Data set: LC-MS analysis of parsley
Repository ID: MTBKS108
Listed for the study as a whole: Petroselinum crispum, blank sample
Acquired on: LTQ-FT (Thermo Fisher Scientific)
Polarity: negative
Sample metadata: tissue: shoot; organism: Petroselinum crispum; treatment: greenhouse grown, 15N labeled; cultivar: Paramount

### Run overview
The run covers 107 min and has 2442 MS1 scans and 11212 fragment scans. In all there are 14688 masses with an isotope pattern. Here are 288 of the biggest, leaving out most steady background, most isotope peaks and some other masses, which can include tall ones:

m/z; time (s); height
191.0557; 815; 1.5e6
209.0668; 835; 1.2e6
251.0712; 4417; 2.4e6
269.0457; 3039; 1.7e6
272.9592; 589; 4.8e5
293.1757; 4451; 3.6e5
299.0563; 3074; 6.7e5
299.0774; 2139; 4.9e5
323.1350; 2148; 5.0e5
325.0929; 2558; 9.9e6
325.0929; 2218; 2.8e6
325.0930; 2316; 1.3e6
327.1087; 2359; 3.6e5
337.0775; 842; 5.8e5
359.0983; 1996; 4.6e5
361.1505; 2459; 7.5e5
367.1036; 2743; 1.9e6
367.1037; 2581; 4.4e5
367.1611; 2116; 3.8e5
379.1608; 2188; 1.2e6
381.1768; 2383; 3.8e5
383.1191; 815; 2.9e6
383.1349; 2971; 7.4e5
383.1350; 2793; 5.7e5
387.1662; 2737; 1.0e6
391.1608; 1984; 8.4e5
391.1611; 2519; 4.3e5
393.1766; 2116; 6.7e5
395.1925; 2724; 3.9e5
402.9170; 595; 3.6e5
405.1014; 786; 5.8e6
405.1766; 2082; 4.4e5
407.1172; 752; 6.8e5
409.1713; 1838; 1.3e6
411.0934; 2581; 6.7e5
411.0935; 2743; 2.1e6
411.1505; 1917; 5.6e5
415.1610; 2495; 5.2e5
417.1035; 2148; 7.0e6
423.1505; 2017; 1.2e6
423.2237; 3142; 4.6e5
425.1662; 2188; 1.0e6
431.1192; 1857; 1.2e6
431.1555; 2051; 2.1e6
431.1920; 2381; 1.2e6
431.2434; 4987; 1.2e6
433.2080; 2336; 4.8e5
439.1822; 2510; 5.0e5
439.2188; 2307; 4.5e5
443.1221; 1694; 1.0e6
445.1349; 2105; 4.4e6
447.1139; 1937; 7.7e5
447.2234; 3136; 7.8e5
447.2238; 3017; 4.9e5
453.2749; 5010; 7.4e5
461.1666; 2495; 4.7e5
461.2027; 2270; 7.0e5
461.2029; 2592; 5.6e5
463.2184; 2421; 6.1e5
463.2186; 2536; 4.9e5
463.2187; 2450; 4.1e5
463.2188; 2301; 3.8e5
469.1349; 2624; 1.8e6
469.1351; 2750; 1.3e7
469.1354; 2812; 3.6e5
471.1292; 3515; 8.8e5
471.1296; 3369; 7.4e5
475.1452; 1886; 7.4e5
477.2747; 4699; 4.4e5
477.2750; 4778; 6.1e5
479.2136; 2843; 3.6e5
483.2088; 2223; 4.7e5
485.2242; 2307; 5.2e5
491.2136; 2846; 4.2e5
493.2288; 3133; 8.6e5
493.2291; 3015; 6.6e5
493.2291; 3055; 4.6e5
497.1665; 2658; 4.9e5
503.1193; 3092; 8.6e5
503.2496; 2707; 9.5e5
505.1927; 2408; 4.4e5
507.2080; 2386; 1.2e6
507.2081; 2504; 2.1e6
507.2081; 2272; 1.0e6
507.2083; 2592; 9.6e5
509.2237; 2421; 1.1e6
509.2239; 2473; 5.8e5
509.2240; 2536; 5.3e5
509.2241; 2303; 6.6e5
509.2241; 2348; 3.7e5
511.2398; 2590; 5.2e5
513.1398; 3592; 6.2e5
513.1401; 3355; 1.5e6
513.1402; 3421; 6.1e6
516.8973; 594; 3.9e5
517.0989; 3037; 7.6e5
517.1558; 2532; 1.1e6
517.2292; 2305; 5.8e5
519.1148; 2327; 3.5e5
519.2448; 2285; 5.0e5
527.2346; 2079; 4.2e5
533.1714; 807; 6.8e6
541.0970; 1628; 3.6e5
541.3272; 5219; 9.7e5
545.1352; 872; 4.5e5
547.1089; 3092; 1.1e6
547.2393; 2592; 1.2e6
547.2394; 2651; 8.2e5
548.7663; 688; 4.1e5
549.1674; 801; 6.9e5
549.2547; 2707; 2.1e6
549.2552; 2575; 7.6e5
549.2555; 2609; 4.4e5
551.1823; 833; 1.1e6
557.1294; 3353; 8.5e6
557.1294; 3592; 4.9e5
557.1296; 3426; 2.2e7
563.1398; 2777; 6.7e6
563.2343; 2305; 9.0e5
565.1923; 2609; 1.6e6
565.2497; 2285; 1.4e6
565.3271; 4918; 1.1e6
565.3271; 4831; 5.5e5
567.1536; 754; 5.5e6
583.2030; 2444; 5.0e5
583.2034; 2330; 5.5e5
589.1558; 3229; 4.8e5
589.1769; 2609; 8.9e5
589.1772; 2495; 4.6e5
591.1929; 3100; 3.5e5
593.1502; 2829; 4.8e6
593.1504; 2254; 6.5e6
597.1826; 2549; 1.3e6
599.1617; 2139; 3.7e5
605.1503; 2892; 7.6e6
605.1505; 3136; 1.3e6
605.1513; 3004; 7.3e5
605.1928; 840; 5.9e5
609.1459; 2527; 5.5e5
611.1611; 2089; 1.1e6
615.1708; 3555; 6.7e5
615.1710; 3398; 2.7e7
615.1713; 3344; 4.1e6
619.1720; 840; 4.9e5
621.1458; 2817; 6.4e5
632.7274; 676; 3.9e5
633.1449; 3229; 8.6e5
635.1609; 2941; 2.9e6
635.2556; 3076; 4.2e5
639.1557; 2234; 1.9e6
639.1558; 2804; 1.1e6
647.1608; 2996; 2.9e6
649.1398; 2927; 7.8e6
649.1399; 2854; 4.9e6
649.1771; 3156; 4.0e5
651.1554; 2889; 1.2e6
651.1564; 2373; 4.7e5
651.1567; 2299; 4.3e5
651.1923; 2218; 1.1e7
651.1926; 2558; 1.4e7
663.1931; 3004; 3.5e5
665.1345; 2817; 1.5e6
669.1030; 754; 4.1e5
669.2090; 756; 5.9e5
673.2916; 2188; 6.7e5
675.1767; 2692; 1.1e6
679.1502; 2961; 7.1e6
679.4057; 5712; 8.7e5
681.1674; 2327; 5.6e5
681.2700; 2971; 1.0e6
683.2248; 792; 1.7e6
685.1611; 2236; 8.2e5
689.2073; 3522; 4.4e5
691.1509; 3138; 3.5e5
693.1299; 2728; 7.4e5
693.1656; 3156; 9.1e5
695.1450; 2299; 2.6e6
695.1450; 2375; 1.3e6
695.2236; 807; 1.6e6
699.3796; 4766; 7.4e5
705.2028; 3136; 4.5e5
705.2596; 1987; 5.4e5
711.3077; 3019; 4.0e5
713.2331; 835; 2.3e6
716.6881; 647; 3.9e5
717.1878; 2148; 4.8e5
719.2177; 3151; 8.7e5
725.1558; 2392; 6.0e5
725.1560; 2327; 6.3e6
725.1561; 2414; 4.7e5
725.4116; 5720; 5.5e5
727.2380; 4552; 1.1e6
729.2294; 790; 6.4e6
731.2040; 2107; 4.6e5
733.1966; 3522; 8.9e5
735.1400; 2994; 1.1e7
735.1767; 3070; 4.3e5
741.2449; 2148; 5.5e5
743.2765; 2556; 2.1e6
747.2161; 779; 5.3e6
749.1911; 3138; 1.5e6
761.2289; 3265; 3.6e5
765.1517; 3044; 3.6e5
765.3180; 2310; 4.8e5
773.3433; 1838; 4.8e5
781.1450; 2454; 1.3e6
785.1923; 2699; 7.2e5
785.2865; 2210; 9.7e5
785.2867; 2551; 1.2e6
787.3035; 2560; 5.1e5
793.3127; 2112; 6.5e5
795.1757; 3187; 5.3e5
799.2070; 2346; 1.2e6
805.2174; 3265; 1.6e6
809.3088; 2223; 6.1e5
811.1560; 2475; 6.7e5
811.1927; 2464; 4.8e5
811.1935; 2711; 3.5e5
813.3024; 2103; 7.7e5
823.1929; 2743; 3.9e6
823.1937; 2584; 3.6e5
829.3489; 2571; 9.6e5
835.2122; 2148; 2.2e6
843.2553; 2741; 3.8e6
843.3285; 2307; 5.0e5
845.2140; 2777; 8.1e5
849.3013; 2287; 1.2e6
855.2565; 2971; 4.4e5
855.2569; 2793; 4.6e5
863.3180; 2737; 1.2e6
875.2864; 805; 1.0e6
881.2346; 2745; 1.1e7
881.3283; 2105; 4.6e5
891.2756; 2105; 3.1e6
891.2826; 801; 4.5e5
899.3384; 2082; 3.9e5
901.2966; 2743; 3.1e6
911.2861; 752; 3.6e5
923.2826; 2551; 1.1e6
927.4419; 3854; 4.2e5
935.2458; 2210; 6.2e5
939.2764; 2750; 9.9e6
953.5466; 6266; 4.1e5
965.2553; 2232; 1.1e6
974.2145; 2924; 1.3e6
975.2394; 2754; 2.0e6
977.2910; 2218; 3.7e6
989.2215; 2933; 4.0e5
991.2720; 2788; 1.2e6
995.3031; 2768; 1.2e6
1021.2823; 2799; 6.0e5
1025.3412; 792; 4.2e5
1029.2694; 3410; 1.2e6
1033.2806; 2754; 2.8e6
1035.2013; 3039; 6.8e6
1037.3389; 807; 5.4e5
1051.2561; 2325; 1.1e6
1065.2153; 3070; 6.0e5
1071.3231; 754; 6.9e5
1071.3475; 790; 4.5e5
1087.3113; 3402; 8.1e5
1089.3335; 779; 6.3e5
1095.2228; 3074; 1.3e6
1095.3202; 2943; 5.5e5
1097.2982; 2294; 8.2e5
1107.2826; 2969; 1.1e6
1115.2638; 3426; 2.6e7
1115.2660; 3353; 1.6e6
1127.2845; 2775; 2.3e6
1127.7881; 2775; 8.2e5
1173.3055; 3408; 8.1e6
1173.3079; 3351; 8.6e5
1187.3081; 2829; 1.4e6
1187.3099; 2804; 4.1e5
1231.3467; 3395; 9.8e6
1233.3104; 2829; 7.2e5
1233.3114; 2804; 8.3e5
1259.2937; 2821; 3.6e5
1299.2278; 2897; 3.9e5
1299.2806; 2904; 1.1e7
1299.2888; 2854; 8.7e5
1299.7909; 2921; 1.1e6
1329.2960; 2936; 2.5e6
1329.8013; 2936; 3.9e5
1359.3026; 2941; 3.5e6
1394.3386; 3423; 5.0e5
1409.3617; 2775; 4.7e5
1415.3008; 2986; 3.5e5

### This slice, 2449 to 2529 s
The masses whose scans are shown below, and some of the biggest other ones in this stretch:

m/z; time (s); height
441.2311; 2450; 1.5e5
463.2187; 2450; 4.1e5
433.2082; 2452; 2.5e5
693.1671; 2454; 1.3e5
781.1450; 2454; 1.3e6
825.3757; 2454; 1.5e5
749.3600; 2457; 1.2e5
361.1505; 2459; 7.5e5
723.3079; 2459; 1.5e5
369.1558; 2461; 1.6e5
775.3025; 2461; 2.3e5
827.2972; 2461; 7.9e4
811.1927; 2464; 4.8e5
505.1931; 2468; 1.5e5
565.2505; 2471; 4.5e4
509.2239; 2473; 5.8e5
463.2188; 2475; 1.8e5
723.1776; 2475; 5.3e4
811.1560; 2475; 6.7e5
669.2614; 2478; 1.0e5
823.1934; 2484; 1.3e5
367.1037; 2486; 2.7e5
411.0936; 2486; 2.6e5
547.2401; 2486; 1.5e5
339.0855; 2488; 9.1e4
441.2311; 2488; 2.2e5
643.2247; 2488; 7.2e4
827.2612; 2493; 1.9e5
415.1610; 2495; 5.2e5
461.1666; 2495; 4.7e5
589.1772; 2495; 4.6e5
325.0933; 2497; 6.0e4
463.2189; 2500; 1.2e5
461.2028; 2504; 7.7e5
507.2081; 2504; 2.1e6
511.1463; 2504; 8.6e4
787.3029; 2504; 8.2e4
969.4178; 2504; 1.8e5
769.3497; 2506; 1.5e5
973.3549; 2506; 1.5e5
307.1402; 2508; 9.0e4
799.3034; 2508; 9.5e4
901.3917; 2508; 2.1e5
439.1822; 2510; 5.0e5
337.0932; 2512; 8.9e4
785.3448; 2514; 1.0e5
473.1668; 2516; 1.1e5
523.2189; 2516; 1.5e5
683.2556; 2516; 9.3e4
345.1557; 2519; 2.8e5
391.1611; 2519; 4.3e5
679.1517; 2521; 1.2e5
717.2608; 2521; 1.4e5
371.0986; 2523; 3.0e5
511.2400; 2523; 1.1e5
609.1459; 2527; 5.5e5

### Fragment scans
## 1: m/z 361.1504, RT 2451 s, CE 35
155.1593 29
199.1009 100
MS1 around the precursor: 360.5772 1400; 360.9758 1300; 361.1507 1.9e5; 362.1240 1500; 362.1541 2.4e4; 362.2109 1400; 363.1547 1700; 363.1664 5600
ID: Ion formula probably C16H25O9-. Some main peaks are unassigned, so the spectrum may be mixed.

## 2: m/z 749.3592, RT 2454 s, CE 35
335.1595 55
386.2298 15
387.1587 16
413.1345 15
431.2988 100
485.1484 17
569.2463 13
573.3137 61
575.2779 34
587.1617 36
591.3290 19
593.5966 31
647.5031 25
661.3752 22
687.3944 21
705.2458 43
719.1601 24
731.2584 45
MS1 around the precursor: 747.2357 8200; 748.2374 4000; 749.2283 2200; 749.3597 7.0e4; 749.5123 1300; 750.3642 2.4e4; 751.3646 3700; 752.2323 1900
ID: Ranked ion formulas (unconfirmed): C29H58N4O16P- 0.15.

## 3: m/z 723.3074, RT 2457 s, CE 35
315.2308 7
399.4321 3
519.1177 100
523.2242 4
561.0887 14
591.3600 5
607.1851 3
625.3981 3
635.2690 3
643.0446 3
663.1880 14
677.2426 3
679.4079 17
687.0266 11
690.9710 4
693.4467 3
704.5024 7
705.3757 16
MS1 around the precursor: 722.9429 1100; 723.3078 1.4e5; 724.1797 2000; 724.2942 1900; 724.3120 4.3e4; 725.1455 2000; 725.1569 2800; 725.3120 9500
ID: Ion formula probably C32H51O18-.

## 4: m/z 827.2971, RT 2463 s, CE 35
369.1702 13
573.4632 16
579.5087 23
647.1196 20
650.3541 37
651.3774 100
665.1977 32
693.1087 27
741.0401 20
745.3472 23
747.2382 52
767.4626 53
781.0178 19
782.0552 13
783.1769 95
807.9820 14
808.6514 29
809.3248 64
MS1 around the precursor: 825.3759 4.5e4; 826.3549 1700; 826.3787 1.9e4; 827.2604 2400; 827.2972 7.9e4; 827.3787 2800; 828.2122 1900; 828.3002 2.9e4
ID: Ion formula probably C38H51O20-. Some main peaks are unassigned, so the spectrum may be mixed.

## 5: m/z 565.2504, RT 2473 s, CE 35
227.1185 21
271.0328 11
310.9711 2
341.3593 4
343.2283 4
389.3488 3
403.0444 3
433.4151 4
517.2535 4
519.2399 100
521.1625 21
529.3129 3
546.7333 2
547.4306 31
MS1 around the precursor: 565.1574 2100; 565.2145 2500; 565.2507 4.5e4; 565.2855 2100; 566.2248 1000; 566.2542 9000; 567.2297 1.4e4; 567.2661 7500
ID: Ion formula probably C25H41O14-.

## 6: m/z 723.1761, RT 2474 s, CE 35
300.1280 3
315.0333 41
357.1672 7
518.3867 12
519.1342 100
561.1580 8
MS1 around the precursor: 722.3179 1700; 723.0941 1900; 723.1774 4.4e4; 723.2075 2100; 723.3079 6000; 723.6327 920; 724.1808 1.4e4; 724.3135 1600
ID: Ranked ion formulas (unconfirmed): C26H36N4O18P- 0.24.

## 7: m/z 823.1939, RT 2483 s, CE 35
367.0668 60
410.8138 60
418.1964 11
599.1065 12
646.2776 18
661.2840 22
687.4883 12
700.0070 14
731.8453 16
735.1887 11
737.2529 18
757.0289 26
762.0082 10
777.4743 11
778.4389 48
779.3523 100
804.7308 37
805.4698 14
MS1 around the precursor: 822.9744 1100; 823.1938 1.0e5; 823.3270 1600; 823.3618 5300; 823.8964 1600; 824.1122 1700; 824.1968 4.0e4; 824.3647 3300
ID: Ion formula probably C36H39O22-. Some main peaks are unassigned, so the spectrum may be mixed.

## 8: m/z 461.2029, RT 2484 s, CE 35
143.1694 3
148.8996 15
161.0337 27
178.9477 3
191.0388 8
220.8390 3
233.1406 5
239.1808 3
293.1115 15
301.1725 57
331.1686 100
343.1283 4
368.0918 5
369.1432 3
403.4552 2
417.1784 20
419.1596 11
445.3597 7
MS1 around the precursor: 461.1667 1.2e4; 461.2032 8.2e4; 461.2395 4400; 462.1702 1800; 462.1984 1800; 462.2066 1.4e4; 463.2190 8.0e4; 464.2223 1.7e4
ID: Ion formula probably C21H33O11-. Another ion of the same compound would help confirm this. Some main peaks are unassigned, so the spectrum may be mixed.

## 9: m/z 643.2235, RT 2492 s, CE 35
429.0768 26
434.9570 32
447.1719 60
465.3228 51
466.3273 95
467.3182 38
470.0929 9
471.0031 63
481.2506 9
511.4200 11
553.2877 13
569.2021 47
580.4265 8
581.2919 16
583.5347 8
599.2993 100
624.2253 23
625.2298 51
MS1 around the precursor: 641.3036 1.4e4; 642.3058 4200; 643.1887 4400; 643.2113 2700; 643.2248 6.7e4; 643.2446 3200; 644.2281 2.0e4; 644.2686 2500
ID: Ion formula probably C29H39O16-. Some main peaks are unassigned, so the spectrum may be mixed.

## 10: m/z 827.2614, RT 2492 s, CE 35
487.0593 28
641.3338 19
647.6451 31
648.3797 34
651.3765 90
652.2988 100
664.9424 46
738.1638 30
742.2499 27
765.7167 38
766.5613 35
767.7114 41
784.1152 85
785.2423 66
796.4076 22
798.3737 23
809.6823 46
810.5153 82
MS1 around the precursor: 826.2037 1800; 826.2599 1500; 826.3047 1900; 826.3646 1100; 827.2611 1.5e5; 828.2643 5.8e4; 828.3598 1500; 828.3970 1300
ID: Ion formula probably C37H47O21-. Some main peaks are unassigned, so the spectrum may be mixed.

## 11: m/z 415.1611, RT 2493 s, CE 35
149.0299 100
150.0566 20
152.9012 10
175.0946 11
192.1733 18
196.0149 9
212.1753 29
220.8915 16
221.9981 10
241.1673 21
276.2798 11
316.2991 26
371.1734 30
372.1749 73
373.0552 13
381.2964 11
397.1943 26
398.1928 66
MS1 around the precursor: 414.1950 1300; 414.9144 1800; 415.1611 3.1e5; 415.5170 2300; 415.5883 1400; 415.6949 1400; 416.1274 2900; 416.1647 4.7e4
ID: Ion formula probably C19H27O10-. Some main peaks are unassigned, so the spectrum may be mixed.

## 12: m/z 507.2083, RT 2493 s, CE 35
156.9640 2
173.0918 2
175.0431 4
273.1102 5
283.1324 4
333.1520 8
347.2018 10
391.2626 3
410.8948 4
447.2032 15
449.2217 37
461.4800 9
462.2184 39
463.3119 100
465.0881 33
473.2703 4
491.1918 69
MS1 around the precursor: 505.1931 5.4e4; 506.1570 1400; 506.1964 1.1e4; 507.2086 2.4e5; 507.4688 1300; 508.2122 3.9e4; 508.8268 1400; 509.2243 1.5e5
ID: Ion formula probably C22H35O13-. This scan alone may not settle the call. Some main peaks are unassigned, so the spectrum may be mixed.

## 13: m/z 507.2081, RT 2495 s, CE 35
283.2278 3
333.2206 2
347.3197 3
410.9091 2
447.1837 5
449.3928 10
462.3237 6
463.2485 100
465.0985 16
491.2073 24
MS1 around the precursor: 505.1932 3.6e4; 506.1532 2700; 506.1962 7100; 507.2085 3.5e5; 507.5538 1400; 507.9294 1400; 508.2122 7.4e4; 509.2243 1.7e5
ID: Ion formula probably C22H35O13-. This scan alone may not settle the call. Some main peaks are unassigned, so the spectrum may be mixed.

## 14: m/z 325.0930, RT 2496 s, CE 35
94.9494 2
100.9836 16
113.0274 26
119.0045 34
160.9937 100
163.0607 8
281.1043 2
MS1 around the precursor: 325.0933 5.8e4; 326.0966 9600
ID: Ion formula probably C15H17O8-. This scan alone may not settle the call. Some main peaks are unassigned, so the spectrum may be mixed.

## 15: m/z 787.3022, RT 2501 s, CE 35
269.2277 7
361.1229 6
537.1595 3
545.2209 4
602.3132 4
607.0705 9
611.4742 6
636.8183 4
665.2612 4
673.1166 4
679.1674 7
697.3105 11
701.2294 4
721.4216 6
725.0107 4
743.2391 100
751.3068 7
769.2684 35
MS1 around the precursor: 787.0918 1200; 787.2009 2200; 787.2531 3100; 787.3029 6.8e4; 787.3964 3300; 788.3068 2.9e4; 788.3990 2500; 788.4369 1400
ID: Ion formula probably C36H51O19-.
Peaks:
  743.2391 = C33H43O19- (C3H8 lost)
  701.2294 = C31H41O18- (C5H10O lost)
  697.3105 = C34H49O15- (C2H2O4 lost)
  361.1229 = C26H17O2-
  269.2277 = C20H29-

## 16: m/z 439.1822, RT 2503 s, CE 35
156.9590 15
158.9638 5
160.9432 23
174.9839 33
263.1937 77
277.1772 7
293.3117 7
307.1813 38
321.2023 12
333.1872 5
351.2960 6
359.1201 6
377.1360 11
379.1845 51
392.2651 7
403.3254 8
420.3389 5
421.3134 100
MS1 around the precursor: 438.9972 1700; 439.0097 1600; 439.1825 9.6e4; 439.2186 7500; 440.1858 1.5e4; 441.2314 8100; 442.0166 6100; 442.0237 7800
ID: Ion formula probably C18H31O12-. This scan alone may not settle the call. Some main peaks are unassigned, so the spectrum may be mixed.

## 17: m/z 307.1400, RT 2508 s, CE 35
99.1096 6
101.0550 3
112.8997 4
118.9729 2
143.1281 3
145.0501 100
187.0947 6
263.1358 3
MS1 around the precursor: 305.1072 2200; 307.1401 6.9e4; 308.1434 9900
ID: Ion formula probably C13H23O8-.
Peaks:
  145.0501 = C6H9O4-

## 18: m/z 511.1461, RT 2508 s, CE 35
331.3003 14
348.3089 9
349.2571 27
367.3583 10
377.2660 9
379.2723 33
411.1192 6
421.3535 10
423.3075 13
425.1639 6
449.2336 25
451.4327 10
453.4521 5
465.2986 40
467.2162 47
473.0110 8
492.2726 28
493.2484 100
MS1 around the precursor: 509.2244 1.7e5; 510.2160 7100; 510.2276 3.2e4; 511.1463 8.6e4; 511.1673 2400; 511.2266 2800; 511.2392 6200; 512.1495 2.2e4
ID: Ion formula probably C23H27O13-. Some main peaks are unassigned, so the spectrum may be mixed.

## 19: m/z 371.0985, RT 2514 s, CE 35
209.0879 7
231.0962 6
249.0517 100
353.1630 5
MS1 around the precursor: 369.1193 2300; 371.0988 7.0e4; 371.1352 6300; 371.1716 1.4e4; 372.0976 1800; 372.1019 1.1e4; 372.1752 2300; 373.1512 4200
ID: Ion formula probably C16H19O10-. Another ion of the same compound would help confirm this. Some main peaks are unassigned, so the spectrum may be mixed.

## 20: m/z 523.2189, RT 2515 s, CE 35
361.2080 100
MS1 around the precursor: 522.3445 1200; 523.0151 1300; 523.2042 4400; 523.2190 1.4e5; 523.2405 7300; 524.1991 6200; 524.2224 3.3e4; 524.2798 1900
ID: Ion formula probably C26H35O11-. This scan alone may not settle the call.

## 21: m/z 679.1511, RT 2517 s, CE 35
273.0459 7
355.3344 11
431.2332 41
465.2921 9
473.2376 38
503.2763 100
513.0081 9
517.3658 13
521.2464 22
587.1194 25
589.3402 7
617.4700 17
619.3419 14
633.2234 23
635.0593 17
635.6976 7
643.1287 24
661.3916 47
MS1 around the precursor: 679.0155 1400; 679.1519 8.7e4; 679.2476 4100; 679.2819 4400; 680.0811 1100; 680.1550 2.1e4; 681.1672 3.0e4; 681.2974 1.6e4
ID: Ion formula probably C30H31O18-. Some main peaks are unassigned, so the spectrum may be mixed.

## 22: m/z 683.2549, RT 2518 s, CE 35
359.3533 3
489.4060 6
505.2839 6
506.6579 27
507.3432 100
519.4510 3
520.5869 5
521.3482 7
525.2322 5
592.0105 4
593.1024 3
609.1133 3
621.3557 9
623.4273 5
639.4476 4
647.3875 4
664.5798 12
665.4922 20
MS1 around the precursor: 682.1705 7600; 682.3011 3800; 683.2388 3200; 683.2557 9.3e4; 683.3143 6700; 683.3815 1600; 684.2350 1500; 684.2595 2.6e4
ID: Ion formula probably C32H43O16-. Some main peaks are unassigned, so the spectrum may be mixed.

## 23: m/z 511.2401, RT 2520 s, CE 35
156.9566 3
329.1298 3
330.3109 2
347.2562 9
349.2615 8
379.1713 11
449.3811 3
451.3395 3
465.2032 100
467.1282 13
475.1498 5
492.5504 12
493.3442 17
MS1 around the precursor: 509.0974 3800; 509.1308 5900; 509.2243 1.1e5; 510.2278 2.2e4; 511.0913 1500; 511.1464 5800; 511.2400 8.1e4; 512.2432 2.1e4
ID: Ion formula probably C22H39O13-. This scan alone may not settle the call. Some main peaks are unassigned, so the spectrum may be mixed.

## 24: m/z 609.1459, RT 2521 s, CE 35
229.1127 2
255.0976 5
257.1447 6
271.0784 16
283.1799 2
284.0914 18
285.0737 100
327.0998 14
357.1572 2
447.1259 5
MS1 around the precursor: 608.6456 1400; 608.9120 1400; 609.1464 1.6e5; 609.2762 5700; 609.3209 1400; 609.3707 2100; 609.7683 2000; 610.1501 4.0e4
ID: Ion formula probably C27H29O16-. This scan alone may not settle the call.

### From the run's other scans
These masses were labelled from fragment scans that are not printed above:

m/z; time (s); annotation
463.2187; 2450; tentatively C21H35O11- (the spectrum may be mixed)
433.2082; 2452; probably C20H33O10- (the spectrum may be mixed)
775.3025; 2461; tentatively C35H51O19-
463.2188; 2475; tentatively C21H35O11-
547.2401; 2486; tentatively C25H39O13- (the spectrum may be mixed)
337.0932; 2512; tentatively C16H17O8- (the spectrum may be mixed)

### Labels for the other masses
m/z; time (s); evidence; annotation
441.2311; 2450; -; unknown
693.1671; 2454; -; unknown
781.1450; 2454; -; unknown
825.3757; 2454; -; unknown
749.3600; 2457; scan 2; unknown
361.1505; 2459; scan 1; tentatively C16H25O9- (the spectrum may be mixed)
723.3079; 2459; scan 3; tentatively C32H51O18-
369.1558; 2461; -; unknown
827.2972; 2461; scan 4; tentatively C38H51O20- (the spectrum may be mixed)
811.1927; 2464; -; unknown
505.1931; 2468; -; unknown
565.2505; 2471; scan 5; tentatively C25H41O14-
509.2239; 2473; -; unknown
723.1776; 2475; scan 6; unknown
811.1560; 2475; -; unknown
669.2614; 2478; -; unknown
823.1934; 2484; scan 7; tentatively C36H39O22- (the spectrum may be mixed)
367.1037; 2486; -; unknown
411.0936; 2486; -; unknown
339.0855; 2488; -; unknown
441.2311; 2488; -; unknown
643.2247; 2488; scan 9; tentatively C29H39O16- (the spectrum may be mixed)
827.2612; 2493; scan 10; tentatively C37H47O21- (the spectrum may be mixed)
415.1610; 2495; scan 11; tentatively C19H27O10- (the spectrum may be mixed)
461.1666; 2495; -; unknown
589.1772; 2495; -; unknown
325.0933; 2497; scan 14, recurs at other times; tentatively C15H17O8- (the spectrum may be mixed) (perhaps background, or a peak's tail)
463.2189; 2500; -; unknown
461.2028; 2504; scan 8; tentatively C21H33O11- (the spectrum may be mixed)
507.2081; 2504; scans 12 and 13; tentatively C22H35O13- (the spectrum may be mixed)
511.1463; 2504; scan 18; tentatively C23H27O13- (the spectrum may be mixed)
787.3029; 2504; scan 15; tentatively C36H51O19-
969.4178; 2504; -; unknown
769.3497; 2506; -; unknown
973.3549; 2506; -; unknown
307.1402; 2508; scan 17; tentatively C13H23O8-
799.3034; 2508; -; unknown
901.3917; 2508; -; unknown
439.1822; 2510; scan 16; tentatively C18H31O12- (the spectrum may be mixed)
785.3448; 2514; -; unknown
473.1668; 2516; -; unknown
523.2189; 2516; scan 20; tentatively C26H35O11-
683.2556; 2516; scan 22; tentatively C32H43O16- (the spectrum may be mixed)
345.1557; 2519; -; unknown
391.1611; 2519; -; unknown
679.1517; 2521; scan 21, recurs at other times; tentatively C30H31O18- (the spectrum may be mixed) (perhaps background, or a peak's tail)
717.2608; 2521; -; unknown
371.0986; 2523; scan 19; tentatively C16H19O10- (the spectrum may be mixed)
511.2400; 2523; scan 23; tentatively C22H39O13- (the spectrum may be mixed)
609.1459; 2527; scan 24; tentatively C27H29O16-